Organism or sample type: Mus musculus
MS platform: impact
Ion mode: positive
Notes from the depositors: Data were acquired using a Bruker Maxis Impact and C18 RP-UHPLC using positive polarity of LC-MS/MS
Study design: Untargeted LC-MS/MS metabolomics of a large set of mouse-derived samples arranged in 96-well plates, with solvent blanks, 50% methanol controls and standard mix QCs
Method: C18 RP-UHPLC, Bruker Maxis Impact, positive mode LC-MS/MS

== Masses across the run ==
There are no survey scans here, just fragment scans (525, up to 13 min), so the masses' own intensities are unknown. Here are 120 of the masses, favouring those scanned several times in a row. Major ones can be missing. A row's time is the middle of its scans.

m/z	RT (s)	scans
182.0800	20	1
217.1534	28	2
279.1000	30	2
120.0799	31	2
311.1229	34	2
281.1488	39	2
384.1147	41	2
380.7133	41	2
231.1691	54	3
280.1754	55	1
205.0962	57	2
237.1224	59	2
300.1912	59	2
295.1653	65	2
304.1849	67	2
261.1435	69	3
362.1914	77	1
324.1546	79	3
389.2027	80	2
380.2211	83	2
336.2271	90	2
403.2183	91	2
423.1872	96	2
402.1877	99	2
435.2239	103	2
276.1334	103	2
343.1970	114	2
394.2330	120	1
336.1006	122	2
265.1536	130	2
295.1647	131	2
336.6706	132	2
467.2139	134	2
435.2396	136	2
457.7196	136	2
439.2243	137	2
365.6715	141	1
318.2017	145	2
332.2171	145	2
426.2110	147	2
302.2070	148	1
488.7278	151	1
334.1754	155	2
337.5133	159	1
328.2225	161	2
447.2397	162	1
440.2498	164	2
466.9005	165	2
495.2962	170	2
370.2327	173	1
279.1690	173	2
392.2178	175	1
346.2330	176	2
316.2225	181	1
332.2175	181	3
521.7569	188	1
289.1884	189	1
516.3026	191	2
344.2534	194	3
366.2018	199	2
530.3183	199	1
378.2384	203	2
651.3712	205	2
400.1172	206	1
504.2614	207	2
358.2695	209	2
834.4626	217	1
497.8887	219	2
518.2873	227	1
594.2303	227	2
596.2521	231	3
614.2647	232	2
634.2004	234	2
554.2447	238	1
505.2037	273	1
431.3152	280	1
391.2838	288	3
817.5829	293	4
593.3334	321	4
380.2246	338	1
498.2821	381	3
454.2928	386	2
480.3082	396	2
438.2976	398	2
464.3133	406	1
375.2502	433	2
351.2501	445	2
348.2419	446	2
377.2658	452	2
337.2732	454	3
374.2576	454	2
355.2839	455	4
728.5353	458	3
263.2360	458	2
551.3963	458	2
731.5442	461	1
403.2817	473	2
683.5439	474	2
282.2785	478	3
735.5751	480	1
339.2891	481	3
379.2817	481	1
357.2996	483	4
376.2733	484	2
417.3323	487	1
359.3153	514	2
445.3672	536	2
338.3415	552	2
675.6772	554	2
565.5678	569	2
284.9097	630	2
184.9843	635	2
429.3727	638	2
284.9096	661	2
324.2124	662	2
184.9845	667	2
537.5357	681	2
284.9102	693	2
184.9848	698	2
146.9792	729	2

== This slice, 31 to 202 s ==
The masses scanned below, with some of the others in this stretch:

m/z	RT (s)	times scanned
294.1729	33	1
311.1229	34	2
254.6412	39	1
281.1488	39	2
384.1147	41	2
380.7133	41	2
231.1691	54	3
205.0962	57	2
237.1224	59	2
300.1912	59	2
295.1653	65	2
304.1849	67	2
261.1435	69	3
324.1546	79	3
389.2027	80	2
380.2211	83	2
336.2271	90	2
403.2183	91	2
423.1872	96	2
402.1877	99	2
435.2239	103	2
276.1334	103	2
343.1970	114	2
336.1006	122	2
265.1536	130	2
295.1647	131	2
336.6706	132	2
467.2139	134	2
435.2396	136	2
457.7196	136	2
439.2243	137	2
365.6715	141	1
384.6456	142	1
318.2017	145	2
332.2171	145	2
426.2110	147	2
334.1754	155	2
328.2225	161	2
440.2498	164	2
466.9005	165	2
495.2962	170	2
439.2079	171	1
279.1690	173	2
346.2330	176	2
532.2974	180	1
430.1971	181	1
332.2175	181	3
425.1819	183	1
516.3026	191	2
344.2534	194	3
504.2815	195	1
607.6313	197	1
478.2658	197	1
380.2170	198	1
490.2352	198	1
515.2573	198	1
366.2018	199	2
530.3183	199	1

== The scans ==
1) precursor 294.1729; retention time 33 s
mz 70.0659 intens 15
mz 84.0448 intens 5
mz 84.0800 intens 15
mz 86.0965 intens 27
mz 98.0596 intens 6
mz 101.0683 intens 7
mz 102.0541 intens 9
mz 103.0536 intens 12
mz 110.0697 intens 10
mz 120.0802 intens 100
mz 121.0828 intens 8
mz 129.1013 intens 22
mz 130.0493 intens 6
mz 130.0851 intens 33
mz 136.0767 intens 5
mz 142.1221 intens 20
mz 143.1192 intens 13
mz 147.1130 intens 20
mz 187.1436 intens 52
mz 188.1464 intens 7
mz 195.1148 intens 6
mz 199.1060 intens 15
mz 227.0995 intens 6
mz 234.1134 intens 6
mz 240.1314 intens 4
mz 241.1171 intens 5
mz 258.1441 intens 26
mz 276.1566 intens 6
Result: By mass alone: 103.0536 C8H7+, 102.0541 C4H8NO2+, 86.0965 C5H12N+, 84.0800 C5H10N+, 84.0448 C4H6NO+. Commonly read as 86.0965 (leucine or isoleucine immonium), 84.0800 (lysine or pipecolate immonium), though other structures fit.

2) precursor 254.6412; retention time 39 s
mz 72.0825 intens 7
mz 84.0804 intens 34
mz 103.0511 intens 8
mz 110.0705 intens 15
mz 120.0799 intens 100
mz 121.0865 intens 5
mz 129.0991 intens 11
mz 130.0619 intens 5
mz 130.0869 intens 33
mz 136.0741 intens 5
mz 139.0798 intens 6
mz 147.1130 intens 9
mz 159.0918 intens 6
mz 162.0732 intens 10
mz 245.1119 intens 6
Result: Unknown.

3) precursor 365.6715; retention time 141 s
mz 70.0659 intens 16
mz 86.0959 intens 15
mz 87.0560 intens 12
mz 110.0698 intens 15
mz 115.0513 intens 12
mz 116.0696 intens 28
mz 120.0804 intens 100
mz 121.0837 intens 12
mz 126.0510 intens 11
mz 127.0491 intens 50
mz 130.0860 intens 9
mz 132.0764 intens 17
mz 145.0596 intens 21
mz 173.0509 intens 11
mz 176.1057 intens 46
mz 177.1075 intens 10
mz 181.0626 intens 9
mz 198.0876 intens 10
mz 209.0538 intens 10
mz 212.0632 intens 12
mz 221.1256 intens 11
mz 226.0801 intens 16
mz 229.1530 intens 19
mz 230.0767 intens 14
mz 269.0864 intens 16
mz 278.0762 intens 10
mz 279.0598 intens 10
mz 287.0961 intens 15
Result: By mass alone: 145.0596 C5H9N2O3+, 130.0860 C6H12NO2+, 127.0491 C5H7N2O2+, 116.0696 C5H10NO2+, 86.0959 C5H12N+. Commonly read as 86.0959 (leucine or isoleucine immonium), though other structures fit.

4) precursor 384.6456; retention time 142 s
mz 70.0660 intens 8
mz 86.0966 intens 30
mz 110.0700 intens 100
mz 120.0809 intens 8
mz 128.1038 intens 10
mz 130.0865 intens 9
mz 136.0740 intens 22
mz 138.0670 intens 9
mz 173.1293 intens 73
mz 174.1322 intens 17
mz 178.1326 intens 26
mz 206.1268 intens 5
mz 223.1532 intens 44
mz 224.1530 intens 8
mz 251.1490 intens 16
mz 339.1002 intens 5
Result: By mass alone: 130.0865 C6H12NO2+, 110.0700 C5H8N3+, 86.0966 C5H12N+. Commonly read as 110.0700 (histidine immonium), 86.0966 (leucine or isoleucine immonium), though other structures fit.

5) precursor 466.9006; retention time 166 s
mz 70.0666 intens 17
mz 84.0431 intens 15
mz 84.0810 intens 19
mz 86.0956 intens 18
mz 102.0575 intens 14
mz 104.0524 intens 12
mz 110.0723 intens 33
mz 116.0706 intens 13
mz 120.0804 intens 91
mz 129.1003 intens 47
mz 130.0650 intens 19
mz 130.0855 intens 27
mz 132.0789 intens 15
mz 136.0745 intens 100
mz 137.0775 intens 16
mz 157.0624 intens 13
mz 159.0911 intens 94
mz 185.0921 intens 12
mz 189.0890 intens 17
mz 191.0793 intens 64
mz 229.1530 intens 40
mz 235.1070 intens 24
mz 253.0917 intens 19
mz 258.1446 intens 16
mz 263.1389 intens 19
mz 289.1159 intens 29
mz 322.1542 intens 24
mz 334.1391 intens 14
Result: By mass alone: 130.0650 C9H8N+, 116.0706 C5H10NO2+, 86.0956 C5H12N+, 84.0810 C5H10N+. Commonly read as 130.0650 (indole methylene), 86.0956 (leucine or isoleucine immonium), 84.0810 (lysine or pipecolate immonium), though other structures fit.

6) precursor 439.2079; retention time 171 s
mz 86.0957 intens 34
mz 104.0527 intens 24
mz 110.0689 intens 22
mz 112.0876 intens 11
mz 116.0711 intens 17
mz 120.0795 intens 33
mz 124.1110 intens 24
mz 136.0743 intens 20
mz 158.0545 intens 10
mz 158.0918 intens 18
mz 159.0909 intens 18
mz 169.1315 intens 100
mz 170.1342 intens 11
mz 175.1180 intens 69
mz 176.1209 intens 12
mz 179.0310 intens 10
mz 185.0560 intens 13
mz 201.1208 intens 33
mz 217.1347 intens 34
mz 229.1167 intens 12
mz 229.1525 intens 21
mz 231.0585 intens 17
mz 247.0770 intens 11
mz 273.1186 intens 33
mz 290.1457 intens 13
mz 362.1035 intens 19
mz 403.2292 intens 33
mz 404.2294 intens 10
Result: Mass differences fit HCl to 403.2292. By mass alone: 159.0909 C10H11N2+, 124.1110 C8H14N+, 86.0957 C5H12N+. Commonly read as 159.0909 (tryptophan immonium), 86.0957 (leucine or isoleucine immonium), though other structures fit.

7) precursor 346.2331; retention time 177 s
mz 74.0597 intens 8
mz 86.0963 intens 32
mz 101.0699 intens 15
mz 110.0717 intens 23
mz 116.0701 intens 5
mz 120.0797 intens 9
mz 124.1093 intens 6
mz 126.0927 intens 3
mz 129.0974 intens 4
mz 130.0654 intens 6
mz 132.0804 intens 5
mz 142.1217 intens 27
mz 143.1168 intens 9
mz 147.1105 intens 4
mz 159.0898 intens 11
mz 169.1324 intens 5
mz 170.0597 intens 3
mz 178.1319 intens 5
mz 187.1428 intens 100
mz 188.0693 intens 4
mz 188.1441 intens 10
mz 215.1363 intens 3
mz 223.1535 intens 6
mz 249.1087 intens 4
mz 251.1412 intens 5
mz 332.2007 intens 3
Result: C16H32N3O5+; most likely C16H31N3O5 as [M+H]+. No structure assigned. (p = 0.95). Likely class: Polypeptides.
Structure candidates for C16H31N3O5 [M+H]+, most likely first:
- Thr-Ile-Leu, CCC(C)C(NC(=O)C(N)C(C)O)C(=O)NC(CC(C)C)C(=O)O: 10%
- Thr-Ile-Ile, CCC(C)C(NC(=O)C(NC(=O)C(N)C(C)O)C(C)CC)C(=O)O: 8%
- Thr-Leu-Ile, CCC(C)C(NC(=O)C(CC(C)C)NC(=O)C(N)C(C)O)C(=O)O: 5%
- Thr-Leu-Leu, CC(C)CC(NC(=O)C(CC(C)C)NC(=O)C(N)C(C)O)C(=O)O: 4%
- other: 73%
Peaks:
- 74.0597 C3H8NO+
- 86.0963 C5H12N+
- 101.0699 C4H9N2O+
- 116.0701 C5H10NO2+
- 130.0654 C9H8N+
- 132.0804 C9H10N+
- 142.1217 C8H16NO+
- 143.1168 C7H15N2O+
- 159.0898 C10H11N2+
- 169.1324 C9H17N2O+
- 178.1319 C10H16N3+
- 187.1428 C9H19N2O2+
- 223.1535 C10H23O5+

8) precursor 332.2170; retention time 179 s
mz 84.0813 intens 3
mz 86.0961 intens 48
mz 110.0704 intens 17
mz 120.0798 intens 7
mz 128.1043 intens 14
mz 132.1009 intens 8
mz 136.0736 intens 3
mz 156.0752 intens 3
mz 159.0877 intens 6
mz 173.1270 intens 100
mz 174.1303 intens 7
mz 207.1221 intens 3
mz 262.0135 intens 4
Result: C15H30N3O5+; most likely C15H29N3O5 as [M+H]+. No structure assigned. (p = 0.94).
Structure candidates for C15H29N3O5 [M+H]+, most likely first:
- Ser-Ile-Ile, CCC(C)C(NC(=O)C(NC(=O)C(N)CO)C(C)CC)C(=O)O: 16%
- Ser-Ile-Leu, CCC(C)C(NC(=O)C(N)CO)C(=O)NC(CC(C)C)C(=O)O: 10%
- Ser-Leu-Leu, CC(C)CC(NC(=O)C(CC(C)C)NC(=O)C(N)CO)C(=O)O: 4%
- Ser-Leu-Ile, CCC(C)C(NC(=O)C(CC(C)C)NC(=O)C(N)CO)C(=O)O: 4%
- other: 66%
Peaks:
- 86.0961 C5H12N+
- 110.0704 C5H8N3+
- 132.1009 C6H14NO2+
- 173.1270 C8H17N2O2+

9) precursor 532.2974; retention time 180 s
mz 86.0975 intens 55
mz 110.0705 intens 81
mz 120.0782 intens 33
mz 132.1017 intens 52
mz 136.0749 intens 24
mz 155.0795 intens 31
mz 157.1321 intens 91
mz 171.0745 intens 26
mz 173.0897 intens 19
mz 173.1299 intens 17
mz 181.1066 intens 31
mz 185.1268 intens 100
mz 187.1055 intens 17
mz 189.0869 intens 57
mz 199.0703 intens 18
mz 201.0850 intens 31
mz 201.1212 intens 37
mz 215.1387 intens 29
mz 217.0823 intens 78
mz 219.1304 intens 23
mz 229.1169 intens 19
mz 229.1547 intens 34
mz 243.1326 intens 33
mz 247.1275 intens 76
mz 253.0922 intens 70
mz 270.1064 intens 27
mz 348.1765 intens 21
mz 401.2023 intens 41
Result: C23H42N5O9+; most likely C23H41N5O9 as [M+H]+. No structure assigned. This scan alone may not settle the call. (p = 0.90).
Peaks:
- 110.0705 C5H8N3+
- 132.1017 C6H14NO2+
- 136.0749 C8H10NO+
- 157.1321 C8H17N2O+
- 171.0745 C7H11N2O3+
- 185.1268 C9H17N2O2+
- 189.0869 C7H13N2O4+
- 199.0703 C8H11N2O4+
- 201.0850 C8H13N2O4+
- 201.1212 C9H17N2O3+
- 215.1387 C10H19N2O3+
- 217.0823 C11H11N3O2+•
- 229.1169 C10H17N2O4+
- 229.1547 C11H21N2O3+
- 243.1326 C11H19N2O4+
- 247.1275 C10H19N2O5+
- 253.0922 C10H13N4O4+
- 270.1064 C11H16N3O5+

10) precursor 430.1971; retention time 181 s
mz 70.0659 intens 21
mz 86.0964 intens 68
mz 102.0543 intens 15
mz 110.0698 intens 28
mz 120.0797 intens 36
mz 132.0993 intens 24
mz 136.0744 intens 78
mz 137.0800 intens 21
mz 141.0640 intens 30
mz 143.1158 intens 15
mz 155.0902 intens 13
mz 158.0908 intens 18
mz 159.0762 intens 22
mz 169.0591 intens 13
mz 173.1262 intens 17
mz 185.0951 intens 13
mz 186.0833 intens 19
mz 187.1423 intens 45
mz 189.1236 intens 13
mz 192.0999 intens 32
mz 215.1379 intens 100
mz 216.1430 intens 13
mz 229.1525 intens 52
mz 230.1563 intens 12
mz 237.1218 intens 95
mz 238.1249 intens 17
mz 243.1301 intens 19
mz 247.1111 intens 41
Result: By mass alone: 169.0591 C7H9N2O3+, 158.0908 C6H12N3O2+, 102.0543 C4H8NO2+, 86.0964 C5H12N+. Commonly read as 86.0964 (leucine or isoleucine immonium), though other structures fit.

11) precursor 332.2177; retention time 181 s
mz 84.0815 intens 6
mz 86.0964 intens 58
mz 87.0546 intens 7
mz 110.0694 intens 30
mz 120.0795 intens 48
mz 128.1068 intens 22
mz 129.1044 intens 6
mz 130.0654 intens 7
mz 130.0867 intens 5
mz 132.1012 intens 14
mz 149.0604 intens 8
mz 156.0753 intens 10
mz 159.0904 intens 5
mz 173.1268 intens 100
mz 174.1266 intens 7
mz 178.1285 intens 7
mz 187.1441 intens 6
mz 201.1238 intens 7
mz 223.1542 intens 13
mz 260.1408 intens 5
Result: C15H30N3O5+; most likely C15H29N3O5 as [M+H]+. No structure assigned. (p = 0.90).
Structure candidates for C15H29N3O5 [M+H]+, most likely first:
- Ser-Ile-Ile, CCC(C)C(NC(=O)C(NC(=O)C(N)CO)C(C)CC)C(=O)O: 16%
- Ser-Ile-Leu, CCC(C)C(NC(=O)C(N)CO)C(=O)NC(CC(C)C)C(=O)O: 10%
- Ser-Leu-Leu, CC(C)CC(NC(=O)C(CC(C)C)NC(=O)C(N)CO)C(=O)O: 4%
- Ser-Leu-Ile, CCC(C)C(NC(=O)C(CC(C)C)NC(=O)C(N)CO)C(=O)O: 4%
- other: 66%
Peaks:
- 86.0964 C5H12N+
- 87.0546 C3H7N2O+
- 128.1068 C7H14NO+
- 130.0654 C9H8N+
- 132.1012 C6H14NO2+
- 156.0753 C6H10N3O2+
- 159.0904 C10H11N2+
- 173.1268 C8H17N2O2+
- 174.1266 C12H16N+
- 187.1441 C9H19N2O2+
- 223.1542 C10H23O5+

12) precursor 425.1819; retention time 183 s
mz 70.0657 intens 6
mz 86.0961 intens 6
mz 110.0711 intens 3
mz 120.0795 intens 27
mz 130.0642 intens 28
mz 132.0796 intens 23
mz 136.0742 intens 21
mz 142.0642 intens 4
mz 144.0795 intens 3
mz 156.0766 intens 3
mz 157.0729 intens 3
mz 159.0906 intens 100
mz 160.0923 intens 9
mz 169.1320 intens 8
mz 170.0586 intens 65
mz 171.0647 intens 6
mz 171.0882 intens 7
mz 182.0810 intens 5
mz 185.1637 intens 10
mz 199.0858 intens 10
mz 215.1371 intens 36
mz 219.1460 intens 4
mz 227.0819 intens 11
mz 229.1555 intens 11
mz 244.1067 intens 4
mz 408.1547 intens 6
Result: [M+H]+ of C22H24N4O5; a weak lead is NC(Cc1c[nH]c2ccccc12)C(=O)NCC(=O)NC(Cc1ccc(O)cc1)C(=O)O or something close to it. (p = 0.50).
Structure candidates for C22H24N4O5 [M+H]+, most likely first:
- NC(Cc1c[nH]c2ccccc12)C(=O)NCC(=O)NC(Cc1ccc(O)cc1)C(=O)O: 40%
- NC(Cc1c[nH]c2ccccc12)C(=O)NC(Cc1ccc(O)cc1)C(=O)NCC(=O)O: 20%
- NC(Cc1ccc(O)cc1)C(=O)NC(Cc1c[nH]c2ccccc12)C(=O)NCC(=O)O: 6%
- NCC(=O)NC(Cc1c[nH]c2ccccc12)C(=O)NC(Cc1ccc(O)cc1)C(=O)O: 5%
- other: 29%
Peaks:
- 70.0657 C4H8N+
- 86.0961 C5H12N+
- 130.0642 C9H8N+
- 132.0796 C9H10N+
- 136.0742 C8H10NO+
- 142.0642 C10H8N+
- 159.0906 C10H11N2+
- 169.1320 C9H17N2O+
- 170.0586 C11H8NO+
- 182.0810 C9H12NO3+
- 199.0858 C12H11N2O+
- 215.1371 C10H19N2O3+
- 229.1555 C14H19N3+•
- 408.1547 C22H22N3O5+ (NH3 lost)

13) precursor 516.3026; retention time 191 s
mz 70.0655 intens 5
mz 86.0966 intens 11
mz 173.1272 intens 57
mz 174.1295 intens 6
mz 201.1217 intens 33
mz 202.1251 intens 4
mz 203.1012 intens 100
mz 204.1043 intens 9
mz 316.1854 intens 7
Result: C23H42N5O8+; most likely C23H41N5O8 as [M+H]+. No structure assigned. (p = 0.97). Likely class: Polypeptides.
Peaks:
- 70.0655 C4H8N+
- 86.0966 C5H12N+
- 173.1272 C8H17N2O2+
- 201.1217 C9H17N2O3+
- 203.1012 C8H15N2O4+
- 316.1854 C14H26N3O5+

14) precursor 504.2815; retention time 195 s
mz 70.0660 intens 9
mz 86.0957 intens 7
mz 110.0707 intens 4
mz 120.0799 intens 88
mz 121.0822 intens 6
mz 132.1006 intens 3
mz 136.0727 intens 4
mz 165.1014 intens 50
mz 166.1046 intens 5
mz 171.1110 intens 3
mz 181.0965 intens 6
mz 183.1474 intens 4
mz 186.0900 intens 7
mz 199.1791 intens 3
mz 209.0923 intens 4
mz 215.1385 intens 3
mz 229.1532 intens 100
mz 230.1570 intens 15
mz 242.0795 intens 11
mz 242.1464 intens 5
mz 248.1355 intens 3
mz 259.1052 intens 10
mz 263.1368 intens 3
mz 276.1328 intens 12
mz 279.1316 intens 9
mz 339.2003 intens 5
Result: C25H38N5O6+; most likely C25H37N5O6 as [M+H]+. No structure assigned. (p = 0.99).
Peaks:
- 86.0957 C5H12N+
- 165.1014 C9H13N2O+
- 181.0965 C9H13N2O2+
- 186.0900 C12H12NO+
- 229.1532 C11H21N2O3+
- 242.0795 C14H12NO3+
- 259.1052 C14H15N2O3+
- 276.1328 C14H18N3O3+
- 279.1316 C14H19N2O4+
- 339.2003 C16H27N4O4+

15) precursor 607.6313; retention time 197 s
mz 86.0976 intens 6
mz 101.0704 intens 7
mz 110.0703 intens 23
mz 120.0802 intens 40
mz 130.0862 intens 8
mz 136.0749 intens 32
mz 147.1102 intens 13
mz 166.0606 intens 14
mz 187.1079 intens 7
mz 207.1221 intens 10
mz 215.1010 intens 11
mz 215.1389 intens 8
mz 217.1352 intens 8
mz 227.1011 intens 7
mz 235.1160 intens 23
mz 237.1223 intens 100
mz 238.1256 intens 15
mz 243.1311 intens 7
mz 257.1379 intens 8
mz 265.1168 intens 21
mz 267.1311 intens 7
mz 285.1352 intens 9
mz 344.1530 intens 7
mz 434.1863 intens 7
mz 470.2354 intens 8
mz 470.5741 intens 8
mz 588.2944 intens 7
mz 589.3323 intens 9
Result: By mass alone: 130.0862 C6H12NO2+, 110.0703 C5H8N3+, 101.0704 C4H9N2O+. Commonly read as 110.0703 (histidine immonium), though other structures fit.

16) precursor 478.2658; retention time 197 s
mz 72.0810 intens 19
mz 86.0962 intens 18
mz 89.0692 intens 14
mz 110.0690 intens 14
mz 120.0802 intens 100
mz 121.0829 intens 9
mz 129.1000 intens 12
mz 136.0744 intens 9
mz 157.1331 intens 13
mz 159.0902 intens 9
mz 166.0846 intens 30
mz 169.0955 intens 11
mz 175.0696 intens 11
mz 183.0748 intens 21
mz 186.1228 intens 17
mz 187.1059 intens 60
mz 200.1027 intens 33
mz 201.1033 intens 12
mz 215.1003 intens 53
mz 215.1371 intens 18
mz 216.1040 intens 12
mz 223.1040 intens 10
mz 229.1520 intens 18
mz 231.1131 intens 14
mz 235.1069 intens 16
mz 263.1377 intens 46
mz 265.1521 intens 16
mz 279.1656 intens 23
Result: By mass alone: 159.0902 C10H11N2+, 157.1331 C8H17N2O+, 86.0962 C5H12N+, 72.0810 C4H10N+. Commonly read as 86.0962 (leucine or isoleucine immonium), though other structures fit.

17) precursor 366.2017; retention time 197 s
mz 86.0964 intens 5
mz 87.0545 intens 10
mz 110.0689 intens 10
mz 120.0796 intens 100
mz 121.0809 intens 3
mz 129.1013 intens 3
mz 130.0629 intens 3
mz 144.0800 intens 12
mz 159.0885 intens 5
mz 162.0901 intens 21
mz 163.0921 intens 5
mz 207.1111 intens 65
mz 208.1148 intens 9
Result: C18H28N3O5+; most likely C18H27N3O5 as [M+H]+. No structure assigned. (p = 1.00). Likely class: Polypeptides.
Structure candidates for C18H27N3O5 [M+H]+, most likely first:
- Ser-Phe-Leu, CC(C)CC(NC(=O)C(Cc1ccccc1)NC(=O)C(N)CO)C(=O)O: 23%
- Ser-Phe-Ile, CCC(C)C(NC(=O)C(Cc1ccccc1)NC(=O)C(N)CO)C(=O)O: 15%
- other: 62%
Peaks:
- 86.0964 C5H12N+
- 87.0545 C3H7N2O+
- 144.0800 C10H10N+
- 162.0901 C10H12NO+
- 207.1111 C11H15N2O2+

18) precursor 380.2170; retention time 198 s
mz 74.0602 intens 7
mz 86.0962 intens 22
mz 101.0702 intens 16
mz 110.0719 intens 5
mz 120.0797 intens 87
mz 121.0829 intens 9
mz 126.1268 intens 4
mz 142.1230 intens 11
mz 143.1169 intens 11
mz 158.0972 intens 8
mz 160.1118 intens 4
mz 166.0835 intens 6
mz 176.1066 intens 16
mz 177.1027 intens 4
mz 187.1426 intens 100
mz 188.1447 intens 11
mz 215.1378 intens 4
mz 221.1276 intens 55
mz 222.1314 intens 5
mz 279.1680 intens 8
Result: [M+H]+ of C19H29N3O5; a weak lead is Thr-Leu-Phe, CC(C)CC(NC(=O)C(N)C(C)O)C(=O)NC(Cc1ccccc1)C(=O)O or something close to it. (p = 0.52).
Structure candidates for C19H29N3O5 [M+H]+, most likely first:
- Thr-Leu-Phe, CC(C)CC(NC(=O)C(N)C(C)O)C(=O)NC(Cc1ccccc1)C(=O)O: 10%
- Thr-Phe-Leu, CC(C)CC(NC(=O)C(Cc1ccccc1)NC(=O)C(N)C(C)O)C(=O)O: 6%
- Thr-Phe-Ile, CCC(C)C(NC(=O)C(Cc1ccccc1)NC(=O)C(N)C(C)O)C(=O)O: 4%
- Thr-Ile-Phe, CCC(C)C(NC(=O)C(N)C(C)O)C(=O)NC(Cc1ccccc1)C(=O)O: 4%
- other: 76%
Peaks:
- 74.0602 C3H8NO+
- 86.0962 C5H12N+
- 101.0702 C4H9N2O+
- 126.1268 C8H16N+
- 143.1169 C7H15N2O+
- 160.1118 C11H14N+
- 176.1066 C11H14NO+
- 187.1426 C9H19N2O2+
- 221.1276 C12H17N2O2+
- 279.1680 C15H23N2O3+

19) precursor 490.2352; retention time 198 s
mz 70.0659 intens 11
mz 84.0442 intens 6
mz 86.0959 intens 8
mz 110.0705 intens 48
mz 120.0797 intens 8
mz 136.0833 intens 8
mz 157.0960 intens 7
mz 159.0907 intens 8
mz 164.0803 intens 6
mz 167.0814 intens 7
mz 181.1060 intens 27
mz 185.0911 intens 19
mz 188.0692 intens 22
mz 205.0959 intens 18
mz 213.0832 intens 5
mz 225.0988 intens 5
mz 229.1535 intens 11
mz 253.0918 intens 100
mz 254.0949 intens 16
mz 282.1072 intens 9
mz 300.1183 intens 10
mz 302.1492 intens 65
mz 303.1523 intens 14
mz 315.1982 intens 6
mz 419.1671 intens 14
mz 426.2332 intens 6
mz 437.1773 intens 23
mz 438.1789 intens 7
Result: By mass alone: 159.0907 C10H11N2+, 86.0959 C5H12N+, 84.0442 C4H6NO+.

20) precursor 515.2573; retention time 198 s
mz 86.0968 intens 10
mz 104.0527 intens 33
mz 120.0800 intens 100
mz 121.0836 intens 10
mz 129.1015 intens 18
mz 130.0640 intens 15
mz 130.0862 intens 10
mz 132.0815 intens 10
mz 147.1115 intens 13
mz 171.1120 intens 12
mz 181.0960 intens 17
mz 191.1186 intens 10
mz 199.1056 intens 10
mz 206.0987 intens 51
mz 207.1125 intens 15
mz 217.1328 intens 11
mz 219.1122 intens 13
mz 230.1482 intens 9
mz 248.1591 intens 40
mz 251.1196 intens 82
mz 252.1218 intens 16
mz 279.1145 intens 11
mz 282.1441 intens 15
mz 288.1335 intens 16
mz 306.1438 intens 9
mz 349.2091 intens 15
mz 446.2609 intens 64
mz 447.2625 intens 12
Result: By mass alone: 147.1115 C6H15N2O2+, 130.0862 C6H12NO2+, 130.0640 C9H8N+, 86.0968 C5H12N+. Commonly read as 130.0640 (indole methylene), though other structures fit.

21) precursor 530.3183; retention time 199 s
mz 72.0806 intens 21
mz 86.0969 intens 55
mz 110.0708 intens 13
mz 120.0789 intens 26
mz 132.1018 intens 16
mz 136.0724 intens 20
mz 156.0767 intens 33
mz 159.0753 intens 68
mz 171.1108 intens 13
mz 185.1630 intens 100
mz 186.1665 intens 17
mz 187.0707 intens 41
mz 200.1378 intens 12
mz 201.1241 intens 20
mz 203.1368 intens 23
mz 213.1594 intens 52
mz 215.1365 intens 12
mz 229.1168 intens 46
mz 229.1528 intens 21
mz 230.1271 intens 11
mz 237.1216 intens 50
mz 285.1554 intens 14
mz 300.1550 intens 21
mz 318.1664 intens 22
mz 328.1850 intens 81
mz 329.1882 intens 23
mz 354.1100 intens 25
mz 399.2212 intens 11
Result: C24H44N5O8+; most likely C24H43N5O8 as [M+H]+. No structure assigned. (p = 0.97).
Peaks:
- 72.0806 C4H10N+
- 86.0969 C5H12N+
- 110.0708 C5H8N3+
- 132.1018 C6H14NO2+
- 156.0767 C6H10N3O2+
- 159.0753 C6H11N2O3+
- 171.1108 C8H15N2O2+
- 185.1630 C10H21N2O+
- 187.0707 C7H11N2O4+
- 200.1378 C9H18N3O2+
- 201.1241 C12H15N3+•
- 213.1594 C11H21N2O2+
- 229.1168 C10H17N2O4+
- 229.1528 C11H21N2O3+
- 230.1271 C13H16N3O+
- 237.1216 C12H17N2O3+
- 328.1850 C15H26N3O5+
- 399.2212 C18H31N4O6+

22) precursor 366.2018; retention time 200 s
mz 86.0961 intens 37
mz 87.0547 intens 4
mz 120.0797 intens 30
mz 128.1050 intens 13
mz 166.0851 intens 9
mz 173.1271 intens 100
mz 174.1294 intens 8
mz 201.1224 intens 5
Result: [M+H]+ of C18H27N3O5; a weak lead is Ser-Leu-Phe, CC(C)CC(NC(=O)C(N)CO)C(=O)NC(Cc1ccccc1)C(=O)O or something close to it. (p = 0.53).
Structure candidates for C18H27N3O5 [M+H]+, most likely first:
- Ser-Leu-Phe, CC(C)CC(NC(=O)C(N)CO)C(=O)NC(Cc1ccccc1)C(=O)O: 26%
- Ser-Ile-Phe, CCC(C)C(NC(=O)C(N)CO)C(=O)NC(Cc1ccccc1)C(=O)O: 7%
- other: 67%
Peaks:
- 86.0961 C5H12N+
- 166.0851 C9H12NO2+
- 173.1271 C8H17N2O2+
- 201.1224 C9H17N2O3+

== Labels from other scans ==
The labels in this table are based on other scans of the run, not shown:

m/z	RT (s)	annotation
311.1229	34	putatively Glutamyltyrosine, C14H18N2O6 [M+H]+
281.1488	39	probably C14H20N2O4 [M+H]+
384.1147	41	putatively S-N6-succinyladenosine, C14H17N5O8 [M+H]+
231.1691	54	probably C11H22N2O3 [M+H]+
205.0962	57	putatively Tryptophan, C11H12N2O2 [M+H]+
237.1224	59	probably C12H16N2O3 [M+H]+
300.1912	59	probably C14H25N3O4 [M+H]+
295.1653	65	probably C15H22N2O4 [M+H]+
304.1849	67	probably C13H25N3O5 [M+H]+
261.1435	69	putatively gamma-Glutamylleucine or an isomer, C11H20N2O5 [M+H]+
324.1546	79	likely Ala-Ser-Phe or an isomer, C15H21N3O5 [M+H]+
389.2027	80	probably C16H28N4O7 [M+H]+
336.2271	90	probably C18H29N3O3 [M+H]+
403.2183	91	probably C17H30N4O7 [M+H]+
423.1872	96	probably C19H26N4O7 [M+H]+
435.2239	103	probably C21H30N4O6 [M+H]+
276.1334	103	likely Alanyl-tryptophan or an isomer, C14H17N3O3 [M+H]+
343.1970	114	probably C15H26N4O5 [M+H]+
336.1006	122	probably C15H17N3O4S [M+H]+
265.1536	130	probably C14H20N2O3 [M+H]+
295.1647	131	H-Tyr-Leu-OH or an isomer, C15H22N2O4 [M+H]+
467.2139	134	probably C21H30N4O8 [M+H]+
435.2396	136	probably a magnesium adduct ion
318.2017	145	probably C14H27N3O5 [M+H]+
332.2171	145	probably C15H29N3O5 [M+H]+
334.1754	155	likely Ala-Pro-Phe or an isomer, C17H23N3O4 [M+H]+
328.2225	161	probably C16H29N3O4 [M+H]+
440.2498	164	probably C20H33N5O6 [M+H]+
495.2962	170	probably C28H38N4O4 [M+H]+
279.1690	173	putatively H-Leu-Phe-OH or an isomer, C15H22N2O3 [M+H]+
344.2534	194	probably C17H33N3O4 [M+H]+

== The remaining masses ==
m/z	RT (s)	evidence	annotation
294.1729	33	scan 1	unknown
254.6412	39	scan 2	unknown
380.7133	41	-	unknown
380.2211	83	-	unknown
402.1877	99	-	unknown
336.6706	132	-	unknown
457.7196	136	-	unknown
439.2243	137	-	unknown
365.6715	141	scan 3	unknown
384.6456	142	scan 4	unknown
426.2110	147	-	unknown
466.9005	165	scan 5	unknown
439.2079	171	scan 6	unknown
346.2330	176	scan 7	probably C16H31N3O5 [M+H]+
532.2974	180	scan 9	probably C23H41N5O9 [M+H]+
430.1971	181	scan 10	unknown
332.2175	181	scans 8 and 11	probably C15H29N3O5 [M+H]+
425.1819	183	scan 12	tentatively NC(Cc1c[nH]c2ccccc12)C(=O)NCC(=O)NC(Cc1ccc(O)cc1)C(=O)O or an isomer, C22H24N4O5 [M+H]+
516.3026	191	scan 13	probably C23H41N5O8 [M+H]+
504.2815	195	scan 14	probably C25H37N5O6 [M+H]+
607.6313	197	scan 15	unknown
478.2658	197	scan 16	unknown
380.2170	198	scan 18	tentatively Thr-Leu-Phe or an isomer, C19H29N3O5 [M+H]+
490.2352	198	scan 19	unknown
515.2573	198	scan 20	unknown
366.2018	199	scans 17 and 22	tentatively Ser-Leu-Phe or an isomer, C18H27N3O5 [M+H]+
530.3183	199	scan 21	probably C24H43N5O8 [M+H]+